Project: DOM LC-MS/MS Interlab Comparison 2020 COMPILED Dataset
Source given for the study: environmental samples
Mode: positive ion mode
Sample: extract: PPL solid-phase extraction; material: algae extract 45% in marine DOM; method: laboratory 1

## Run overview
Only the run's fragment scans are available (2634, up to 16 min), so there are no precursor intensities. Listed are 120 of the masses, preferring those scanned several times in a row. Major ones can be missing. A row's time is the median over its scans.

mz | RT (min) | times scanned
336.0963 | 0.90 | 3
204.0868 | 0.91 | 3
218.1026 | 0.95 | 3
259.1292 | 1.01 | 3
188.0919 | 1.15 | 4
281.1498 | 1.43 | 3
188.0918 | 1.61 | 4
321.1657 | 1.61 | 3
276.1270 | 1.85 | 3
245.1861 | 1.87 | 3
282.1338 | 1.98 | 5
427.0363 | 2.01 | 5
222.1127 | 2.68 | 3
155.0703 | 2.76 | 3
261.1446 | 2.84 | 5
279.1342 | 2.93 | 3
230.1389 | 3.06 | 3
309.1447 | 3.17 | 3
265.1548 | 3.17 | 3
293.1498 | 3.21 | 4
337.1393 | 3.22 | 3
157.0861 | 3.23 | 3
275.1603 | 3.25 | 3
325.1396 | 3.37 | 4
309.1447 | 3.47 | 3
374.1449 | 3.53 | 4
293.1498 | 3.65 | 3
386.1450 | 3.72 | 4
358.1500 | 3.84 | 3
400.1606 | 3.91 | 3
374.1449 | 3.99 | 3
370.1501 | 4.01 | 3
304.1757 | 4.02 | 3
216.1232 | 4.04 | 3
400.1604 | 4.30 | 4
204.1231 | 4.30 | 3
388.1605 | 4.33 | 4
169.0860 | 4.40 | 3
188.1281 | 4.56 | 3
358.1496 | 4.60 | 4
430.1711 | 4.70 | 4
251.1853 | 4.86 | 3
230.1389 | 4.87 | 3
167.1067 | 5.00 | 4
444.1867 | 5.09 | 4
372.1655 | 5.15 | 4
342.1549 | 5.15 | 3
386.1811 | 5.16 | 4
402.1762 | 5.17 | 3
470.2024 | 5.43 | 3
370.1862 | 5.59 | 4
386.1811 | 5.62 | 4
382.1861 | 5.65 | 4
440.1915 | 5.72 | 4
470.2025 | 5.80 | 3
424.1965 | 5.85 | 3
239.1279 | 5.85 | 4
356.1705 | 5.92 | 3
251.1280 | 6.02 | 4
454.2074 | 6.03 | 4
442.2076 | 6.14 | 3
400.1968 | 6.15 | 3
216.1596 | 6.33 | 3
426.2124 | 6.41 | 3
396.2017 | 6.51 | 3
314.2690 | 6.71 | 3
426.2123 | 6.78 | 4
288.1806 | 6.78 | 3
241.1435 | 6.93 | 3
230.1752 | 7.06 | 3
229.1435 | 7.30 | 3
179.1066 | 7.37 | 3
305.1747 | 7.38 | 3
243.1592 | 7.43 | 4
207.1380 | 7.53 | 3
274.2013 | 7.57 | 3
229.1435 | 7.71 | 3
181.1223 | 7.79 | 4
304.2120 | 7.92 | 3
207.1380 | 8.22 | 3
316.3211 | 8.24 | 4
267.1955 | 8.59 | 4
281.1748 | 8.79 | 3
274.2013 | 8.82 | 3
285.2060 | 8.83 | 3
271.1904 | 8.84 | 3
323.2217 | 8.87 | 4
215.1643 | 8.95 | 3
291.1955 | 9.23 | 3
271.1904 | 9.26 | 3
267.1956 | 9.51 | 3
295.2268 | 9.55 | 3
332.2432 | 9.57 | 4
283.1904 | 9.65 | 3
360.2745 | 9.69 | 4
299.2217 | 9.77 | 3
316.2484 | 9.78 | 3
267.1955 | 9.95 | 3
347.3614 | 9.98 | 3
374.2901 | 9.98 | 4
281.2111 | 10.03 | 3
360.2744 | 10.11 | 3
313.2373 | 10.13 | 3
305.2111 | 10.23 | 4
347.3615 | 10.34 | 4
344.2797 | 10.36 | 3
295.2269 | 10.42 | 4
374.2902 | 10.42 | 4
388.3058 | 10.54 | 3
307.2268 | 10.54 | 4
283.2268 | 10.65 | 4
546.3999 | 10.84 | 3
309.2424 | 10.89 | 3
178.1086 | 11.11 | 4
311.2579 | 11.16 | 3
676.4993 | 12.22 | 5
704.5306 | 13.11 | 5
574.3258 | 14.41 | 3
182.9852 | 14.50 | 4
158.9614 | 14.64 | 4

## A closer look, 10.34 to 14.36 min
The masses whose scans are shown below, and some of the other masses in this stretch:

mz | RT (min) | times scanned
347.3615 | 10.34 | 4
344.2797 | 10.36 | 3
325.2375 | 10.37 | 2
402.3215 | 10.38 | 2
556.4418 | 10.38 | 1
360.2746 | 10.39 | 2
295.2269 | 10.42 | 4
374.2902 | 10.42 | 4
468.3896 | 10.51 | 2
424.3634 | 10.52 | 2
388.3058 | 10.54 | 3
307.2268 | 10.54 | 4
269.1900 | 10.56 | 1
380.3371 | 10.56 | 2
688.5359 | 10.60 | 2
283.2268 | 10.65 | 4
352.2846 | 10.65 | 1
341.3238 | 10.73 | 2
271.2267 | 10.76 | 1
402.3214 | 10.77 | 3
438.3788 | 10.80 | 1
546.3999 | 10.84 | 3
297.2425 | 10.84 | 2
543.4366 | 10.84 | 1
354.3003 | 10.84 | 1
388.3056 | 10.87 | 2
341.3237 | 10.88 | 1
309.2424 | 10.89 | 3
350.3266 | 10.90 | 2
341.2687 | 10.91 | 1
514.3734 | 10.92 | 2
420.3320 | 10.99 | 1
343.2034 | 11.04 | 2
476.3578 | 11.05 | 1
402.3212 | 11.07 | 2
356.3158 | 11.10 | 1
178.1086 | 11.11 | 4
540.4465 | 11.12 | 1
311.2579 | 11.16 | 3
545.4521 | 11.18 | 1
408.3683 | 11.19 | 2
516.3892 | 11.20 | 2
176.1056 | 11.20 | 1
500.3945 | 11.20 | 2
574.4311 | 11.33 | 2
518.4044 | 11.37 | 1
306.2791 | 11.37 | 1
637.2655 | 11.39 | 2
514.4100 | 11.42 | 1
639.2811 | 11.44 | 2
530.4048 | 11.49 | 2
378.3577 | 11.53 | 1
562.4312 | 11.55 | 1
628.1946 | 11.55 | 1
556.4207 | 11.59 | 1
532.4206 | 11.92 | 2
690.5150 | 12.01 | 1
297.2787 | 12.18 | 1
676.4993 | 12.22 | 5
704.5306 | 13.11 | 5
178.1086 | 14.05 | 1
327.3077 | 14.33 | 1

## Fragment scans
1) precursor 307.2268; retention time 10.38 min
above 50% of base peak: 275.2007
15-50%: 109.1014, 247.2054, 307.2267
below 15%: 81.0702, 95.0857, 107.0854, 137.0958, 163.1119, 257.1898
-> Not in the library, but it fragments like 8-[3-oxo-2-[(E)-pent-2-enyl]cyclopenten-1-yl]octanoic acid (CCC=CCC1=C(CCCCCCCC(=O)O)CCC1=O) offset by +14.0157 = +CH2. Likely C19H30O3, observed as [M+H]+. Reads as one more CH2 (methylated form or homolog). Treat the relationship as a lead only.
Fragment ions: m/z 307.2267 C19H31O3+ (precursor); m/z 275.2007 C18H27O2+ (CH4O lost); m/z 257.1898 C18H25O+; m/z 247.2054 C17H27O+ (C2H4O2 lost); m/z 163.1119 C11H15O+; m/z 137.0958 C9H13O+; m/z 109.1014 C8H13+; m/z 107.0854 C8H11+; m/z 95.0857 C7H11+; m/z 81.0702 C6H9+

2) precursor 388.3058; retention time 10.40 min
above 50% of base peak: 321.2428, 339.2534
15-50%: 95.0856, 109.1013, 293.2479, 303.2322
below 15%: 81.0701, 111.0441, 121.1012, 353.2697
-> Composition C21H42NO5+; not identified further.
Fragment ions: m/z 353.2697 C21H37O4+ (H2O + NH3 lost); m/z 339.2534 C20H35O4+; m/z 321.2428 C20H33O3+; m/z 303.2322 C20H31O2+; m/z 293.2479 C19H33O2+; m/z 111.0441 C6H7O2+; m/z 109.1013 C8H13+; m/z 95.0856 C7H11+; m/z 81.0701 C6H9+

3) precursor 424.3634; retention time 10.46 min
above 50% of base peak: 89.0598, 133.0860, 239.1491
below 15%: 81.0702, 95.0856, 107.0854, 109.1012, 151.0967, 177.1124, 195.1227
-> Likely Laureth-5, CCCCCCCCCCCCOCCOCCOCCOCCOCCO or a close isomer (C22H46O6, [M+NH4]+).
Fragment ions: m/z 239.1491 C10H23O6+; m/z 195.1227 C8H19O5+; m/z 151.0967 C6H15O4+

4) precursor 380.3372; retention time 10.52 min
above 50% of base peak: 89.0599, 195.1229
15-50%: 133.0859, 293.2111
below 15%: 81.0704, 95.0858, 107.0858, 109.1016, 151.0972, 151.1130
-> Likely 3,6,9,12-Tetraoxatetracosan-1-ol, CCCCCCCCCCCCOCCOCCOCCOCCO or a close isomer (C20H42O5, [M+NH4]+). Class: Organooxygen compounds.
Fragment ions: m/z 195.1229 C8H19O5+; m/z 151.0972 C6H15O4+; m/z 109.1016 C8H13+; m/z 107.0858 C8H11+; m/z 95.0858 C7H11+; m/z 81.0704 C6H9+

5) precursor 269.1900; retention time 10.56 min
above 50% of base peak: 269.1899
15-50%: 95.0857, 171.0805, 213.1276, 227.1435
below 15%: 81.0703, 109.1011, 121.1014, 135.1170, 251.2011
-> Composition C19H25O+; not identified further.
Chance of each structure for C19H24O [M+H]+: CC1CCCC2(C)C1=CC(=O)c1cc(C(C)C)ccc12 0.10; something else 0.90
Fragment ions: m/z 269.1899 C19H25O+ (precursor); m/z 227.1435 C16H19O+ (C3H6 lost); m/z 213.1276 C15H17O+ (C4H8 lost); m/z 171.0805 C12H11O+ (C7H14 lost); m/z 135.1170 C10H15+; m/z 109.1011 C8H13+; m/z 95.0857 C7H11+; m/z 81.0703 C6H9+

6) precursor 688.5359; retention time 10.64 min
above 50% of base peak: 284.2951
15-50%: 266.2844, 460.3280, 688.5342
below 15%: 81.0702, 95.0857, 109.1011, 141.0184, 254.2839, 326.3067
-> Likely alpha-glucuronyl ceramide, CCCCCCCCCCCCCCCC(O)C(COC1OC(C(=O)O)C(O)C(O)C1O)NC(=O)CCCCCCCCCCCCC or a close isomer (C38H73NO9, [M+H]+).
Fragment ions: m/z 688.5342 C38H74NO9+ (precursor); m/z 460.3280 C24H46NO7+; m/z 284.2951 C18H38NO+; m/z 266.2844 C18H36N+; m/z 254.2839 C17H36N+; m/z 141.0184 C6H5O4+; m/z 109.1011 C8H13+; m/z 95.0857 C7H11+; m/z 81.0702 C6H9+

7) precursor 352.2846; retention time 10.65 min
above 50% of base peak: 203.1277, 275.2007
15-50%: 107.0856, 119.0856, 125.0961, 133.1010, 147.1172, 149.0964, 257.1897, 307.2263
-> Composition C21H38NO3+; not identified further.
Fragment ions: m/z 307.2263 C19H31O3+ (C2H7N lost); m/z 275.2007 C18H27O2+; m/z 257.1897 C18H25O+; m/z 149.0964 C10H13O+; m/z 147.1172 C11H15+; m/z 133.1010 C10H13+; m/z 125.0961 C8H13O+; m/z 119.0856 C9H11+; m/z 107.0856 C8H11+

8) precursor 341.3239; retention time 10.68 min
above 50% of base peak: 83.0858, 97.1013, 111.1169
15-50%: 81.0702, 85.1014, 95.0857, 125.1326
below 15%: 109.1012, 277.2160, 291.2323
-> C22H45S+; most likely C22H44S as [M+H]+. No structure assigned.
Fragment ions: m/z 125.1326 C9H17+; m/z 111.1169 C8H15+; m/z 109.1012 C8H13+; m/z 97.1013 C7H13+; m/z 95.0857 C7H11+; m/z 85.1014 C6H13+; m/z 83.0858 C6H11+; m/z 81.0702 C6H9+

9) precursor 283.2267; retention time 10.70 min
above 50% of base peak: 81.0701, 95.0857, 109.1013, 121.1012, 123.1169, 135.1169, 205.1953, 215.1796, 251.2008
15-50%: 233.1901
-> Tentatively the lipid FA 16:2;O methyl ester (C17H30O3, [M+H]+).
Fragment ions: m/z 251.2008 C16H27O2+ (CH4O lost); m/z 233.1901 C16H25O+; m/z 215.1796 C16H23+; m/z 205.1953 C15H25+ (C2H6O3 lost); m/z 135.1169 C10H15+; m/z 123.1169 C9H15+; m/z 109.1013 C8H13+; m/z 95.0857 C7H11+; m/z 81.0701 C6H9+

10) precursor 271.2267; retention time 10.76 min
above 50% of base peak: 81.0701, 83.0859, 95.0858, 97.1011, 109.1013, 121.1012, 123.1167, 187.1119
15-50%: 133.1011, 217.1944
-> Composition C16H31O3+; not identified further.
Fragment ions: m/z 217.1944 C16H25+ (3 H2O lost); m/z 133.1011 C10H13+; m/z 123.1167 C9H15+; m/z 109.1013 C8H13+; m/z 97.1011 C7H13+; m/z 95.0858 C7H11+; m/z 83.0859 C6H11+; m/z 81.0701 C6H9+

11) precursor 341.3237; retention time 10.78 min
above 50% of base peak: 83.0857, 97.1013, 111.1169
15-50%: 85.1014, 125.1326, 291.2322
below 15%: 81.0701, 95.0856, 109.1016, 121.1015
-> C22H45S+; most likely C22H44S as [M+H]+. No structure assigned.
Fragment ions: m/z 125.1326 C9H17+; m/z 111.1169 C8H15+; m/z 109.1016 C8H13+; m/z 97.1013 C7H13+; m/z 95.0856 C7H11+; m/z 85.1014 C6H13+; m/z 83.0857 C6H11+; m/z 81.0701 C6H9+

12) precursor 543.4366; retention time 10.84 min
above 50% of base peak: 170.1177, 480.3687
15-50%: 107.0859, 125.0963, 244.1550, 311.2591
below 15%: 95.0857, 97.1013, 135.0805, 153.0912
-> C30H59N2O6+; most likely C30H55NO6 as [M+NH4]+. No structure assigned.
Fragment ions: m/z 480.3687 C28H50NO5+; m/z 311.2591 C19H35O3+; m/z 244.1550 C12H22NO4+; m/z 170.1177 C9H16NO2+; m/z 153.0912 C9H13O2+; m/z 135.0805 C9H11O+; m/z 125.0963 C8H13O+; m/z 107.0859 C8H11+; m/z 97.1013 C7H13+; m/z 95.0857 C7H11+

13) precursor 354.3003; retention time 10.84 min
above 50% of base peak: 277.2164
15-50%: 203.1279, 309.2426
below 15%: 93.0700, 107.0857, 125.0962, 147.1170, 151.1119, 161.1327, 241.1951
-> Composition C21H40NO3+; not identified further.
Fragment ions: m/z 309.2426 C19H33O3+ (C2H7N lost); m/z 277.2164 C18H29O2+; m/z 241.1951 C18H25+; m/z 161.1327 C12H17+; m/z 151.1119 C10H15O+; m/z 147.1170 C11H15+; m/z 125.0962 C8H13O+; m/z 107.0857 C8H11+; m/z 93.0700 C7H9+

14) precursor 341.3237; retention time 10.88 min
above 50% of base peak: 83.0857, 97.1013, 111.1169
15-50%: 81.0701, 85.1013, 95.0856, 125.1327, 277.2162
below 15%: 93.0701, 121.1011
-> C22H45S+; most likely C22H44S as [M+H]+. No structure assigned.
Fragment ions: m/z 125.1327 C9H17+; m/z 111.1169 C8H15+; m/z 97.1013 C7H13+; m/z 95.0856 C7H11+; m/z 85.1013 C6H13+; m/z 83.0857 C6H11+; m/z 81.0701 C6H9+

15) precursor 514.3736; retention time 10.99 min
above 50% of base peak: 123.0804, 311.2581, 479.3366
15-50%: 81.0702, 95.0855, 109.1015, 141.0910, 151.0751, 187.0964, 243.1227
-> Best ion formula, uncertain: C28H52NO7+.
Fragment ions: m/z 479.3366 C28H47O6+ (H2O + NH3 lost); m/z 311.2581 C19H35O3+; m/z 243.1227 C12H19O5+; m/z 187.0964 C9H15O4+; m/z 151.0751 C9H11O2+; m/z 141.0910 C8H13O2+; m/z 123.0804 C8H11O+; m/z 109.1015 C8H13+; m/z 95.0855 C7H11+; m/z 81.0702 C6H9+

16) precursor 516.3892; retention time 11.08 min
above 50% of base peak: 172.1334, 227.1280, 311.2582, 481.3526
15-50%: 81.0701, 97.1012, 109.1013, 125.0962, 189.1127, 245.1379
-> Composition C28H54NO7+; not identified further. Class: Glycerolipids.
Fragment ions: m/z 481.3526 C28H49O6+ (H2O + NH3 lost); m/z 311.2582 C19H35O3+; m/z 245.1379 C12H21O5+; m/z 227.1280 C12H19O4+; m/z 189.1127 C9H17O4+; m/z 172.1334 C9H18NO2+; m/z 125.0962 C8H13O+; m/z 109.1013 C8H13+; m/z 97.1012 C7H13+; m/z 81.0701 C6H9+

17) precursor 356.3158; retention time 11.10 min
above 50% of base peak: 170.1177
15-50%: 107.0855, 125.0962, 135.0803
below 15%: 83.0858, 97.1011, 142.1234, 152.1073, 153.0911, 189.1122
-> C21H42NO3+; most likely C21H41NO3 as [M+H]+. No structure assigned. Class: Fatty Acyls.
Chance of each structure for C21H41NO3 [M+H]+: CCCCCCCCCCCCOC(=O)CCCCCCCC(N)=O (in silico) 0.13; something else 0.87
Fragment ions: m/z 170.1177 C9H16NO2+; m/z 153.0911 C9H13O2+; m/z 152.1073 C9H14NO+; m/z 142.1234 C8H16NO+; m/z 135.0803 C9H11O+; m/z 125.0962 C8H13O+; m/z 107.0855 C8H11+; m/z 97.1011 C7H13+; m/z 83.0858 C6H11+

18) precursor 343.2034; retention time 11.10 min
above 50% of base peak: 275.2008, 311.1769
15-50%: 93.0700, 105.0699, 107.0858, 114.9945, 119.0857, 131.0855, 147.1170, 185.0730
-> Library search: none. Formula candidates: C18H32O4P+ 0.27. Mass differences fit CH4O to 311.1769. Low-mass fragments fit 147.1170 C11H15+, 131.0855 C10H11+, 119.0857 C9H11+, 107.0858 C8H11+, 105.0699 C8H9+, 93.0700 C7H9+.

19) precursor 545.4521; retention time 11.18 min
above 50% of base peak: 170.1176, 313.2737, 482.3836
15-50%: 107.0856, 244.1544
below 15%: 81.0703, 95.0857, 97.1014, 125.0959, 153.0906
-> C30H61N2O6+; most likely C30H57NO6 as [M+NH4]+. No structure assigned.
Chance of each structure for C30H57NO6 [M+NH4]+: CCCCCCCCCCCCCCCCCC(=O)OC(CO)COC(=O)CCCCCCCC(N)=O (in silico) 0.09; CCCCCCCCCCCCCCCCCC(=O)OCC(CO)OC(=O)CCCCCCCC(N)=O (in silico) 0.06; something else 0.85
Fragment ions: m/z 482.3836 C28H52NO5+; m/z 313.2737 C19H37O3+; m/z 244.1544 C12H22NO4+; m/z 170.1176 C9H16NO2+; m/z 153.0906 C9H13O2+; m/z 125.0959 C8H13O+; m/z 107.0856 C8H11+; m/z 97.1014 C7H13+; m/z 95.0857 C7H11+; m/z 81.0703 C6H9+

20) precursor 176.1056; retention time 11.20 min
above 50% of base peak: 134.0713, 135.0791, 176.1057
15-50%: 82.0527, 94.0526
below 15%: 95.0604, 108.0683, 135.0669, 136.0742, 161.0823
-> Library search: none. No confident formula. Low-mass fragments fit 161.0823 C8H9N4+, 135.0669 C6H7N4+, 134.0713 C7H8N3+.

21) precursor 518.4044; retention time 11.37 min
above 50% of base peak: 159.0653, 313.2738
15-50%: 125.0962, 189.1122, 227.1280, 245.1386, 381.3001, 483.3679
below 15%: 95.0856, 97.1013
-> C28H56NO7+; most likely C28H52O7 as [M+NH4]+. No structure assigned.
Fragment ions: m/z 483.3679 C28H51O6+ (H2O + NH3 lost); m/z 313.2738 C19H37O3+; m/z 245.1386 C12H21O5+; m/z 227.1280 C12H19O4+; m/z 189.1122 C9H17O4+; m/z 159.0653 C7H11O4+; m/z 125.0962 C8H13O+; m/z 97.1013 C7H13+; m/z 95.0856 C7H11+

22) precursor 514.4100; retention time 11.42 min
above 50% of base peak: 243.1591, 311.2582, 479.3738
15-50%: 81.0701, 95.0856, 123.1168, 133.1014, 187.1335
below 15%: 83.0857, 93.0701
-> Composition C29H56NO6+; not identified further. Class: Glycerolipids.
Fragment ions: m/z 479.3738 C29H51O5+ (H2O + NH3 lost); m/z 311.2582 C19H35O3+; m/z 243.1591 C13H23O4+; m/z 187.1335 C10H19O3+; m/z 133.1014 C10H13+; m/z 123.1168 C9H15+; m/z 95.0856 C7H11+; m/z 93.0701 C7H9+; m/z 83.0857 C6H11+; m/z 81.0701 C6H9+

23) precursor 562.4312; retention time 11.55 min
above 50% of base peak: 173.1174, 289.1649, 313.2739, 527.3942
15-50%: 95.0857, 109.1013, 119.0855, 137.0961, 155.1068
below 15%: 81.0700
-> C30H60NO8+; most likely C30H56O8 as [M+NH4]+. No structure assigned.
Fragment ions: m/z 527.3942 C30H55O7+ (H2O + NH3 lost); m/z 313.2739 C19H37O3+; m/z 289.1649 C14H25O6+; m/z 173.1174 C9H17O3+; m/z 155.1068 C9H15O2+; m/z 137.0961 C9H13O+; m/z 119.0855 C9H11+; m/z 109.1013 C8H13+; m/z 95.0857 C7H11+; m/z 81.0700 C6H9+

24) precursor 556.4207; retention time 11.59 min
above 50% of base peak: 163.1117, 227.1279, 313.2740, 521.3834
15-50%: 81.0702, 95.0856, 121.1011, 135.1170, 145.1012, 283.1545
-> C31H58NO7+; most likely C31H54O7 as [M+NH4]+. No structure assigned. Class: Glycerolipids.
Fragment ions: m/z 521.3834 C31H53O6+ (H2O + NH3 lost); m/z 313.2740 C19H37O3+; m/z 283.1545 C15H23O5+; m/z 227.1279 C12H19O4+; m/z 163.1117 C11H15O+; m/z 145.1012 C11H13+; m/z 135.1170 C10H15+; m/z 95.0856 C7H11+; m/z 81.0702 C6H9+

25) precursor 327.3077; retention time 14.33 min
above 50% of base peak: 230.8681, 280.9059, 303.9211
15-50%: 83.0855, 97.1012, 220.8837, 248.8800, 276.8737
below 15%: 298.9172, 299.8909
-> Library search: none. No confident formula. Low-mass fragments fit 97.1012 C7H13+, 83.0855 C6H11+.

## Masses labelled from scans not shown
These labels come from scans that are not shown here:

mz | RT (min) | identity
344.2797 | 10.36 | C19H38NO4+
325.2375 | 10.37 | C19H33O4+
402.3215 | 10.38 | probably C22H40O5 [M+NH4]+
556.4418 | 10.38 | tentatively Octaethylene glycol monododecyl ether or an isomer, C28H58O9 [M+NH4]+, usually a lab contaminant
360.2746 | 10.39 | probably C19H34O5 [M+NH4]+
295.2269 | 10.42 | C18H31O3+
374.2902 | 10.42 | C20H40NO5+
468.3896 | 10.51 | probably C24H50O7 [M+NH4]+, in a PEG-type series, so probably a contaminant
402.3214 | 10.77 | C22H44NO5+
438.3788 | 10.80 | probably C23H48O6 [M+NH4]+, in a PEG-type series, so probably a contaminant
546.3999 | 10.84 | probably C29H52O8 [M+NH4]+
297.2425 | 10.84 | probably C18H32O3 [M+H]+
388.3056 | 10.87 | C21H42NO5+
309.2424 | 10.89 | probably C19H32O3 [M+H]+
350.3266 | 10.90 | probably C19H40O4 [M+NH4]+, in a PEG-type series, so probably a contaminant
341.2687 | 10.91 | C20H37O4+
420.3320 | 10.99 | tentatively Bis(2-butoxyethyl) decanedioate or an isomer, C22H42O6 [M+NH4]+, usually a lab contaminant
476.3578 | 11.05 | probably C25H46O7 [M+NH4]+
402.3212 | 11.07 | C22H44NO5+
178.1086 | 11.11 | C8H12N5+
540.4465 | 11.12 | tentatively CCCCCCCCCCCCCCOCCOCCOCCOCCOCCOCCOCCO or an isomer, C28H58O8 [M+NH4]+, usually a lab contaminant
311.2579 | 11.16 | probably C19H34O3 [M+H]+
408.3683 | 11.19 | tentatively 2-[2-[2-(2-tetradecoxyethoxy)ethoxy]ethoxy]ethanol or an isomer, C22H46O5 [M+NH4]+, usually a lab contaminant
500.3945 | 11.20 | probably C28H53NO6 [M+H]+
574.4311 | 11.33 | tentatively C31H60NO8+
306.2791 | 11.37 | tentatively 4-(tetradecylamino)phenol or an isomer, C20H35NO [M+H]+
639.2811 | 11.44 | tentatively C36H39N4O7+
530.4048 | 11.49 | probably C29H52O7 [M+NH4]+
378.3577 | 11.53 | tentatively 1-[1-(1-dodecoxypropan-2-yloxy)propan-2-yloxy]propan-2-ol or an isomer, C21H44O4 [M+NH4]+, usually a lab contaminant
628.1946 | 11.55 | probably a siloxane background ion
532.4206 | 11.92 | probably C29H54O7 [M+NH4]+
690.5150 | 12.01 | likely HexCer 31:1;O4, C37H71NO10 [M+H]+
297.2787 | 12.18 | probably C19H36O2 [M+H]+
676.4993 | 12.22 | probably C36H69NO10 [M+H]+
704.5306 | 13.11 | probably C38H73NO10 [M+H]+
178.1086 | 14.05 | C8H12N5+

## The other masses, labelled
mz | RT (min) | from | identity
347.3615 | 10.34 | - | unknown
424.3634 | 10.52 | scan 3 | likely Laureth-5 or an isomer, C22H46O6 [M+NH4]+, usually a lab contaminant
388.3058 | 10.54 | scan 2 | C21H42NO5+
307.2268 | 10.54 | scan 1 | probably C19H30O3 [M+H]+
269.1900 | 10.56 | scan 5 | C19H25O+
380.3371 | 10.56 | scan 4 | likely 3,6,9,12-Tetraoxatetracosan-1-ol or an isomer, C20H42O5 [M+NH4]+, usually a lab contaminant
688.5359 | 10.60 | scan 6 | likely alpha-glucuronyl ceramide or an isomer, C38H73NO9 [M+H]+
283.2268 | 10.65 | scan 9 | tentatively FA 16:2;O methyl ester, C17H30O3 [M+H]+
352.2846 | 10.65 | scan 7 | C21H38NO3+
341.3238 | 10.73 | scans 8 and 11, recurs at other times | probably C22H44S [M+H]+ (perhaps background, or a peak's tail)
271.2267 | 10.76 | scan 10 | C16H31O3+
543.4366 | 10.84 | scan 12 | probably C30H55NO6 [M+NH4]+
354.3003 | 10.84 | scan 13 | C21H40NO3+
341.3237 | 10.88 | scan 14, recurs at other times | probably C22H44S [M+H]+ (perhaps background, or a peak's tail)
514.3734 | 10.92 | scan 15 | tentatively C28H52NO7+
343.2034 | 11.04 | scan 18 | unknown
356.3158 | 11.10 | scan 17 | probably C21H41NO3 [M+H]+
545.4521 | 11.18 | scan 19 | probably C30H57NO6 [M+NH4]+
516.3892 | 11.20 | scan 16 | C28H54NO7+
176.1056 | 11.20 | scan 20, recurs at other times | unknown (perhaps background, or a peak's tail)
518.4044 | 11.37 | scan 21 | probably C28H52O7 [M+NH4]+
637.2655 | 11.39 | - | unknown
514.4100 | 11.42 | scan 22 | C29H56NO6+
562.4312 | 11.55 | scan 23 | probably C30H56O8 [M+NH4]+
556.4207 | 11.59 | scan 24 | probably C31H54O7 [M+NH4]+
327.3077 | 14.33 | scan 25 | unknown